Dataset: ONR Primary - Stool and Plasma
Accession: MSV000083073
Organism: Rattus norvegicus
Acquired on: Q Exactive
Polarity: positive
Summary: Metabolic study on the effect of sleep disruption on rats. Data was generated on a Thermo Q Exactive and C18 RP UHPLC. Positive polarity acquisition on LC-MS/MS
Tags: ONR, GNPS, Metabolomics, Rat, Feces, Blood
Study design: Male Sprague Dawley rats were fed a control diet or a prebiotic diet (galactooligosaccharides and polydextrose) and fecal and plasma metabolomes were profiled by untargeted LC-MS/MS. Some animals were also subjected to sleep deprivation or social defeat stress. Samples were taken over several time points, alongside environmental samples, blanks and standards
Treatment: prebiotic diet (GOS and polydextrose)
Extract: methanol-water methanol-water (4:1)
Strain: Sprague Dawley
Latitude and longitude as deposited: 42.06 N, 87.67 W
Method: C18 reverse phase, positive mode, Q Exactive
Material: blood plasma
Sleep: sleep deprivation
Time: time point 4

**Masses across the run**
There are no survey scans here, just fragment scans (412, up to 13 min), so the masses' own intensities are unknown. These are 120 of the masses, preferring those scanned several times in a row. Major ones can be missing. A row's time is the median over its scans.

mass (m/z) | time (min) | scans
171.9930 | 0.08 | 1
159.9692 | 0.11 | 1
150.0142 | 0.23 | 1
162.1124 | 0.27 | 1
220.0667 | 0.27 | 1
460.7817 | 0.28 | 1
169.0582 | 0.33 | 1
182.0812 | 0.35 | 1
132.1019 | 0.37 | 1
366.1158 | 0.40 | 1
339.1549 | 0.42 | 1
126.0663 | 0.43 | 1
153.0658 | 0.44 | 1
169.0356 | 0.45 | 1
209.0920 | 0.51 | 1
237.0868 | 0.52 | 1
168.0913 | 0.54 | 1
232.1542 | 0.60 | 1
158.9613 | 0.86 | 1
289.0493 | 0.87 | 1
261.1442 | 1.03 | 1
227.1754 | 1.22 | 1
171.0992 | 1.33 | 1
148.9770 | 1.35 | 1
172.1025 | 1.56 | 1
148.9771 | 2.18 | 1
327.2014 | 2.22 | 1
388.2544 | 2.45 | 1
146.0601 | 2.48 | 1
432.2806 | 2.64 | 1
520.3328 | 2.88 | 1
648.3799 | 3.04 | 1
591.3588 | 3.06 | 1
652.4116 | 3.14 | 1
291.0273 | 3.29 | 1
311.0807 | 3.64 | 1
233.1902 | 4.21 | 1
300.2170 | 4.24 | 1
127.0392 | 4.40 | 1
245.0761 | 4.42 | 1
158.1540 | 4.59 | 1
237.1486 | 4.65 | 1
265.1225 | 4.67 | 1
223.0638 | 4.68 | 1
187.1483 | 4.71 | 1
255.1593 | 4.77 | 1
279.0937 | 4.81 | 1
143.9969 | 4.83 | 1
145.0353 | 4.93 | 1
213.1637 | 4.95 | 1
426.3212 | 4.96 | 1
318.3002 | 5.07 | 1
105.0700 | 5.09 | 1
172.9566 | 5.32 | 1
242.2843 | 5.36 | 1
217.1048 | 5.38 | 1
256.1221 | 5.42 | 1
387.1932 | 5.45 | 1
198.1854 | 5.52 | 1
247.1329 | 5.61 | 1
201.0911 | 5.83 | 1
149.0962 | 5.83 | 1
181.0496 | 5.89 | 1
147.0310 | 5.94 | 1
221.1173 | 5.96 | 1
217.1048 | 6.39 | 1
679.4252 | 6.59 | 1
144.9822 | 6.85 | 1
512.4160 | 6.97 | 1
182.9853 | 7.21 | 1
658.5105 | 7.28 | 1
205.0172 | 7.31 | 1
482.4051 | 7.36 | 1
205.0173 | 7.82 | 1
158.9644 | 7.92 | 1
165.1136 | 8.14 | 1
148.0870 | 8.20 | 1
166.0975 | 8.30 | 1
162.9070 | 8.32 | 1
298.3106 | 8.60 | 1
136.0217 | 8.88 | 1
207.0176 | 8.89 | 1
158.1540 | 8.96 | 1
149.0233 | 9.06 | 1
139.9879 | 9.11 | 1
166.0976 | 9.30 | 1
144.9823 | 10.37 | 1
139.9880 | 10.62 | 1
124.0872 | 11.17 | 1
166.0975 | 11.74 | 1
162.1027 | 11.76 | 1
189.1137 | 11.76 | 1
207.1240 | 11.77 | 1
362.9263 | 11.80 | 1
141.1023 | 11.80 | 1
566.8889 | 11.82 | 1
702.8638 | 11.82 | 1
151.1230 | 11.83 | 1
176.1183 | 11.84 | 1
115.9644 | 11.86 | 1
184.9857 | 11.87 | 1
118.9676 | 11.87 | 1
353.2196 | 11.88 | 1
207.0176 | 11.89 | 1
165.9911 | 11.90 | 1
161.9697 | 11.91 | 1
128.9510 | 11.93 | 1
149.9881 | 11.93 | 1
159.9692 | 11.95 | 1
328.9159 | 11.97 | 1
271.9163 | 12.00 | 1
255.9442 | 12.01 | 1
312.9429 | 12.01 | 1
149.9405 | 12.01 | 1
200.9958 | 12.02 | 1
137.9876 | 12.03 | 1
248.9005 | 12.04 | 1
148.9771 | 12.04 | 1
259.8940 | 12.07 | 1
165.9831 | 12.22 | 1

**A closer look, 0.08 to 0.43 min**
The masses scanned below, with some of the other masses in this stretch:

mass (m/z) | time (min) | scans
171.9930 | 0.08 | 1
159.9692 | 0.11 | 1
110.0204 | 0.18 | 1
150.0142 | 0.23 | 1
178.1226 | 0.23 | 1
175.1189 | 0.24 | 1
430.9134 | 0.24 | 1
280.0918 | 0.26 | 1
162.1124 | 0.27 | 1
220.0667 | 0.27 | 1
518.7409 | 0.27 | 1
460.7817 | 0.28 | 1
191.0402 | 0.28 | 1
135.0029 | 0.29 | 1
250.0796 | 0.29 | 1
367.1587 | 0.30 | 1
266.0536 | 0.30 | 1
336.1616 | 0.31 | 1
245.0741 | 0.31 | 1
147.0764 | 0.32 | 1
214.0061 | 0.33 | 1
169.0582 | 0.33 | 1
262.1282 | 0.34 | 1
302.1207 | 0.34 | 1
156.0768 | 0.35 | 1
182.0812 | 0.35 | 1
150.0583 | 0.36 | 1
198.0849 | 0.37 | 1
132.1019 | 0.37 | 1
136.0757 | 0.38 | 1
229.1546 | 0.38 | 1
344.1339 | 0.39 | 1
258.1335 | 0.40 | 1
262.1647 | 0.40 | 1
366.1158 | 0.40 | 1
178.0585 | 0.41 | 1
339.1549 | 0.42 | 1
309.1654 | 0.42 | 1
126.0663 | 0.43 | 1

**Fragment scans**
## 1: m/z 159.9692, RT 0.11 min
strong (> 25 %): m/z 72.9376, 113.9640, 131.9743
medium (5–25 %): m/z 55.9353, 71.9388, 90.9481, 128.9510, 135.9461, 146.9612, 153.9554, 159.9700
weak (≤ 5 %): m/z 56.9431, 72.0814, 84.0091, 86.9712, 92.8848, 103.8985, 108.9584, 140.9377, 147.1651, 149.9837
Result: Reads as inorganic or metal-containing ion.

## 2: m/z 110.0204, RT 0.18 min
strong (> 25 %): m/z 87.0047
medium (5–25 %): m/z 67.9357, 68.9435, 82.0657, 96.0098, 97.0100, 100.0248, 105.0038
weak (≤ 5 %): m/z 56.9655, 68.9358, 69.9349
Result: Reads as inorganic or metal-containing ion. A better scan would help confirm this.

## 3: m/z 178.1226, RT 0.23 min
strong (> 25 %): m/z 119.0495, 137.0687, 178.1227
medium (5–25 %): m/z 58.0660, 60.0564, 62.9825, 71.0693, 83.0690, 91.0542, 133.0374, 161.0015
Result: Composition C11H16NO+; not identified further.
Assigned peaks:
178.1227 C11H16NO+ precursor
119.0495 C8H7O+
91.0542 C7H7+
58.0660 C3H8N+
Candidates for C11H16NO [M]+, with the chance of each:
0.43 trimethyl(phenacyl)azanium, C[N+](C)(C)CC(=O)c1ccccc1
0.57 not listed

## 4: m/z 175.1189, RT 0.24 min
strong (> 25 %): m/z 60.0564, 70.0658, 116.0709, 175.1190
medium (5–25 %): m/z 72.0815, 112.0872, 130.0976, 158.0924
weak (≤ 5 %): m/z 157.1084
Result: [M+H]+ of C6H14N4O2; best candidate, uncertain: Arginine, NC(N)=NCCCC(N)C(=O)O.
Assigned peaks:
175.1190 C6H15N4O2+ precursor
158.0924 C6H12N3O2+
157.1084 C6H13N4O+
130.0976 C5H12N3O+
116.0709 C5H10NO2+
112.0872 C5H10N3+
72.0815 C4H10N+
70.0658 C4H8N+
Candidates for C6H14N4O2 [M+H]+, with the chance of each:
0.70 Arginine, NC(N)=NCCCC(N)C(=O)O
0.30 not listed

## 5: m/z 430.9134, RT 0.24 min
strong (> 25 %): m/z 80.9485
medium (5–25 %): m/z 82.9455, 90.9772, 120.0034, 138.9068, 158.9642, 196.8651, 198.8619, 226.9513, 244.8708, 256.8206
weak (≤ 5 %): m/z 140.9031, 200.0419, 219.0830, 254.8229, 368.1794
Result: Reads as salt cluster ion.

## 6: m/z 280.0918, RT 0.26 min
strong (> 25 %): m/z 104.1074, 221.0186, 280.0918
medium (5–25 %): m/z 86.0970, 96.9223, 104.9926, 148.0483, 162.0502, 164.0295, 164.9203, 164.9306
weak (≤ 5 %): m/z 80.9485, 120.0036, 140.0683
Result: [M+Na]+ of C8H20NO6P, probably Glycero-3-phosphocholine, C[N+](C)(C)CCOP(=O)([O-])OCC(O)CO.
Assigned peaks:
280.0918 C8H20NNaO6P+ precursor
221.0186 C5H11NaO6P+
140.0683 C5H11NNaO2+
104.1074 C5H14NO+ choline
86.0970 C5H12N+
Candidates for C8H20NO6P [M+Na]+, with the chance of each:
0.86 Glycero-3-phosphocholine, C[N+](C)(C)CCOP(=O)([O-])OCC(O)CO
0.03 beta-glycerylphosphocholine, C[N+](C)(C)CCOP(=O)([O-])OC(CO)CO
0.11 not listed

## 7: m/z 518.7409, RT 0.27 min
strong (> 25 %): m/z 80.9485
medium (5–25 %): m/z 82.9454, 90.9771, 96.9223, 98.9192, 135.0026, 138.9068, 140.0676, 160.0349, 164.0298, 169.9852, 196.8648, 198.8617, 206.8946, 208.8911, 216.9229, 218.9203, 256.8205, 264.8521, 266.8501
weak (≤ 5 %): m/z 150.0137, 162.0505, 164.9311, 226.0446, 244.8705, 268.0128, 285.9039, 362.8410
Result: Reads as inorganic or metal-containing ion.

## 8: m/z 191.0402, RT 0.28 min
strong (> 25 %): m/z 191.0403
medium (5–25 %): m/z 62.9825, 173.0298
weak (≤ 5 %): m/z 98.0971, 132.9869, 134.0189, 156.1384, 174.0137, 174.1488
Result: Losses from the precursor: H2O to 173.0298. No formula scored well. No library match.

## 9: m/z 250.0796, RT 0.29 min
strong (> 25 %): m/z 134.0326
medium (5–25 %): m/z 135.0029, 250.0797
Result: Tentatively Deoxycytidine, N=c1ccn(C2CC(O)C(CO)O2)c(O)n1 or a related isomer (C9H13N3O4, [M+Na]+).
Assigned peaks:
250.0797 C9H13N3NaO4+ precursor
134.0326 C4H5N3NaO+
Candidates for C9H13N3O4 [M+Na]+, with the chance of each:
0.49 Deoxycytidine, N=c1ccn(C2CC(O)C(CO)O2)c(O)n1
0.51 not listed

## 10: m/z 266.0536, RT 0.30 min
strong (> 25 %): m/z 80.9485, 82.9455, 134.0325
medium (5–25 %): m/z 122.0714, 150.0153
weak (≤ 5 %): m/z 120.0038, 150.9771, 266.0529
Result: Appears at about the same time as scan 9, and together they fit one molecule, C9H13N3O4, as [M+Na]+ there and [M+K]+ here. That would make the ion C9H13KN3O4+.
Assigned peaks:
266.0529 C9H13KN3O4+ precursor
122.0714 C6H8N3+
Candidates for C9H13N3O4 [M+K]+, with the chance of each:
0.23 Deoxycytidine, N=c1ccn(C2CC(O)C(CO)O2)c(O)n1
0.77 not listed

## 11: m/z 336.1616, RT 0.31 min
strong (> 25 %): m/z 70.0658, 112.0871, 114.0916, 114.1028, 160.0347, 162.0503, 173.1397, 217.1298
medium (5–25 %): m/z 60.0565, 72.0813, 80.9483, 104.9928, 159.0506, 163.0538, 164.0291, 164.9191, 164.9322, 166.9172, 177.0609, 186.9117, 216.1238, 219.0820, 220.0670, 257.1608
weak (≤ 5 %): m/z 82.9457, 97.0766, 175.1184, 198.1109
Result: By mass alone: 114.1028 C5H12N3+, 114.0916 C6H12NO+, 112.0871 C5H10N3+, 72.0813 C4H10N+. No formula scored well. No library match.

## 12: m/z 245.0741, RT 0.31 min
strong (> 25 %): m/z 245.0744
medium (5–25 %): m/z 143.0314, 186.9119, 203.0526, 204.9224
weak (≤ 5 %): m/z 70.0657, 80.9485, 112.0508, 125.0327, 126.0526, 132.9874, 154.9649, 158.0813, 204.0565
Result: Ion C7H14N2NaO6+, likely [M+Na]+ of C7H14N2O6; structure open.
Assigned peaks:
245.0744 C7H14N2NaO6+ precursor
203.0526 C6H12NaO6+
158.0813 C7H12NO3+
143.0314 C4H8NaO4+
132.9874 C2HN2O5+
126.0526 C4H9NNaO2+
125.0327 C3H6N2NaO2+
70.0657 C4H8N+
Candidates for C7H14N2O6 [M+Na]+, with the chance of each:
0.08 Antibiotic SF 1933, NC(=O)NC(C=O)C(O)C(O)C(O)CO
0.04 [(2S,3R,4R,5R)-2,3,4,5,6-pentahydroxyhexylidene]urea, NC(=O)N=CC(O)C(O)C(O)C(O)CO
0.88 not listed

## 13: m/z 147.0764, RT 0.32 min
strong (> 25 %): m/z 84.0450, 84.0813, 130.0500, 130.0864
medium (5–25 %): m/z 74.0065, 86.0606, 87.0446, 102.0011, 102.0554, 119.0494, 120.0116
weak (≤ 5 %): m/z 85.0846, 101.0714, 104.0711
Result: [M+H]+ of C5H10N2O3, probably Glutamine, NC(=O)CCC(N)C(=O)O.

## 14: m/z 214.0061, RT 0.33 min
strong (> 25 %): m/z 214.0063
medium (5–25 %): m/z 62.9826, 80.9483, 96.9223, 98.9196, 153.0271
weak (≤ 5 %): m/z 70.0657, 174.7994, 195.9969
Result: Reads as inorganic or metal-containing ion.

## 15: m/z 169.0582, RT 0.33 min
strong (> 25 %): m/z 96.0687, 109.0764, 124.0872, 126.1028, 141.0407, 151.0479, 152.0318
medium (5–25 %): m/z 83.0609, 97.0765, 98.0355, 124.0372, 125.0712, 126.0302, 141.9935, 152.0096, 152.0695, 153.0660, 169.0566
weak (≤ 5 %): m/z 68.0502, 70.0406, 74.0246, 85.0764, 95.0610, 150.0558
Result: Elutes with scan 13, and the two masses fit one molecule, C5H10N2O3, as [M+H]+ there and [M+Na]+ here. [M+Na]+ of C5H10N2O3, probably Glutamine, NC(=O)CCC(N)C(=O)O.
Assigned peaks:
152.0318 C5H7NNaO3+
151.0479 C5H8N2NaO2+
124.0372 C4H7NNaO2+
95.0610 C5H7N2+
83.0609 C4H7N2+
Candidates for C5H10N2O3 [M+Na]+, with the chance of each:
0.78 Glutamine, NC(=O)CCC(N)C(=O)O
0.22 not listed

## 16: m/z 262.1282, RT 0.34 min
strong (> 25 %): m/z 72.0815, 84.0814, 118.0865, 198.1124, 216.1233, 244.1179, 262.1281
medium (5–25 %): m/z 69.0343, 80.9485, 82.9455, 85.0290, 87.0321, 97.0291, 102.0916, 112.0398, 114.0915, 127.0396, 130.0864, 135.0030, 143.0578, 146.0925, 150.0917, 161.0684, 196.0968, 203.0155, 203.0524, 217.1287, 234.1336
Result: Tentative composition C11H20NO6+. Class: Carboxylic acids and derivatives.
Assigned peaks:
262.1281 C11H20NO6+ precursor
244.1179 C11H18NO5+
234.1336 C10H20NO5+
216.1233 C10H18NO4+
198.1124 C10H16NO3+
196.0968 C10H14NO3+
150.0917 C9H12NO+
130.0864 C6H12NO2+
127.0396 C6H7O3+
118.0865 C5H12NO2+
114.0915 C6H12NO+
112.0398 C5H6NO2+
102.0916 C5H12NO+
97.0291 C5H5O2+
85.0290 C4H5O2+
84.0814 C5H10N+
72.0815 C4H10N+
69.0343 C4H5O+
Candidates for C11H21NO7 [M+H-H2O]+, with the chance of each:
0.18 N-(1-Deoxy-1-fructosyl)valine, CC(C)C(NCC1(O)OC(CO)C(O)C1O)C(=O)O
0.06 CC(C)C(NCC(=O)C(O)C(O)C(O)CO)C(=O)O
0.76 not listed

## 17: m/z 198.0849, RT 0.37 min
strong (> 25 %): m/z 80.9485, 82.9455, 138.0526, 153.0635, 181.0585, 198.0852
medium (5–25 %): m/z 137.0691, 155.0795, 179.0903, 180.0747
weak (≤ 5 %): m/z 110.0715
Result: C6H13N3O3, seen as [M+Na]+; assigned to Citrulline, NC(=O)NCCCC(N)C(=O)O.

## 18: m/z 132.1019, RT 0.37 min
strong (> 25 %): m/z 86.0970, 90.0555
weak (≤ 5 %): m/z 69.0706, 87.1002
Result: Tentatively Leucine, CC(C)CC(N)C(=O)O or a related isomer (C6H13NO2, [M+H]+). Class: Carboxylic acids and derivatives.
Assigned peaks:
90.0555 C3H8NO2+
86.0970 C5H12N+
69.0706 C5H9+

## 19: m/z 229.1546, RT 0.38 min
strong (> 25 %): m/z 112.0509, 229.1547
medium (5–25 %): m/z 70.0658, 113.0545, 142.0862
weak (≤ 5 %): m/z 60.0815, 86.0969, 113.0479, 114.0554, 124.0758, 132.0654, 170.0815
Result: Tentative composition C11H21N2O3+.

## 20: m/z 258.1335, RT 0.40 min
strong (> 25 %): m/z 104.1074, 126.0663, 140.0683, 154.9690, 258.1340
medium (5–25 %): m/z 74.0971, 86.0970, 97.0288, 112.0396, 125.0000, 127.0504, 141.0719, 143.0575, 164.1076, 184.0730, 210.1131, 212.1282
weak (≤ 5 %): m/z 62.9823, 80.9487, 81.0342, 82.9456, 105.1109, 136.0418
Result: Composition C12H20NO5+; not identified further. A better scan would help confirm this.

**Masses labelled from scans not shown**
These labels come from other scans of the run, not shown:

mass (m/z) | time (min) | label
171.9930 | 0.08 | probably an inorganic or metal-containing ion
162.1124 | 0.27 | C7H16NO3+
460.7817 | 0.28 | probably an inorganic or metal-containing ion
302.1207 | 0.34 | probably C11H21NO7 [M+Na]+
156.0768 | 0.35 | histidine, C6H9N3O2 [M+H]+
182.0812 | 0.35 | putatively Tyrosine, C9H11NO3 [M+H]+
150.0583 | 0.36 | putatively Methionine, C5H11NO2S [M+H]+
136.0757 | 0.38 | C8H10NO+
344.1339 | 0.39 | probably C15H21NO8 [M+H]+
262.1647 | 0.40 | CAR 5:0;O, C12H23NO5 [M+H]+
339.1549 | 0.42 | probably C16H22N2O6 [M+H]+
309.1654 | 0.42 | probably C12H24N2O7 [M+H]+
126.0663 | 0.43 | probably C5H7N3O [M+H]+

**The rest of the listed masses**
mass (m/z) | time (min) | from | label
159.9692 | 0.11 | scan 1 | probably an inorganic or metal-containing ion
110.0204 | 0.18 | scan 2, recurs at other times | probably an inorganic or metal-containing ion (perhaps background, or a peak's tail)
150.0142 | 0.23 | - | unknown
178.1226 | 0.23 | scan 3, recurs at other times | C11H16NO+ (perhaps background, or a peak's tail)
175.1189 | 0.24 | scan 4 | tentatively Arginine, C6H14N4O2 [M+H]+
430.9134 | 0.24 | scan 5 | probably a salt cluster ion
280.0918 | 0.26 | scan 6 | likely Glycero-3-phosphocholine, C8H20NO6P [M+Na]+
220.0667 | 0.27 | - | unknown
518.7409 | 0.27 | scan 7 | probably an inorganic or metal-containing ion
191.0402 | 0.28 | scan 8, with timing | probably [M+2Na-H]+ of the molecule that gives 147.0764 (likely Glutamine)
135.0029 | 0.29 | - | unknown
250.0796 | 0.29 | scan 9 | tentatively Deoxycytidine or an isomer, C9H13N3O4 [M+Na]+
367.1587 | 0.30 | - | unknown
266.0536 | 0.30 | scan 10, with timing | probably [M+K]+ of the molecule that gives 250.0796 (tentatively Deoxycytidine or an isomer)
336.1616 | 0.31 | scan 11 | unknown
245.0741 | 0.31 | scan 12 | probably C7H14N2O6 [M+Na]+
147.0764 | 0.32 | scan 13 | likely Glutamine, C5H10N2O3 [M+H]+
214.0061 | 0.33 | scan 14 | probably an inorganic or metal-containing ion
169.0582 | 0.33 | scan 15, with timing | probably [M+Na]+ of the molecule that gives 147.0764 (likely Glutamine)
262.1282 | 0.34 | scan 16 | tentatively C11H20NO6+
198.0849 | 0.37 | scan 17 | likely Citrulline, C6H13N3O3 [M+Na]+
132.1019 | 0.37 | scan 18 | tentatively Leucine or an isomer, C6H13NO2 [M+H]+
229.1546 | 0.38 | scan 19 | tentatively C11H21N2O3+
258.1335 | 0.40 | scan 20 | probably C12H20NO5+
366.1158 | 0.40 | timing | probably [M+Na]+ of the molecule that gives 344.1339 (C15H21NO8)
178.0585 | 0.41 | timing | probably [M+Na]+ of the molecule that gives 156.0768 (histidine)

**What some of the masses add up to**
- At 0.29 min, 2 masses probably come from one molecule, tentatively Deoxycytidine or an isomer (C9H13N3O4): 250.0796 [M+Na]+ and 266.0536 [M+K]+.
- At 0.32 min, 3 masses probably come from one molecule, likely Glutamine (C5H10N2O3): 147.0764 [M+H]+, 169.0582 [M+Na]+ and 191.0402 [M+2Na-H]+.
- At 0.35 min, 2 masses probably come from one molecule, histidine (C6H9N3O2): 156.0768 [M+H]+ and 178.0585 [M+Na]+.
- At 0.39 min, 2 masses probably come from one molecule, C15H21NO8: 344.1339 [M+H]+ and 366.1158 [M+Na]+.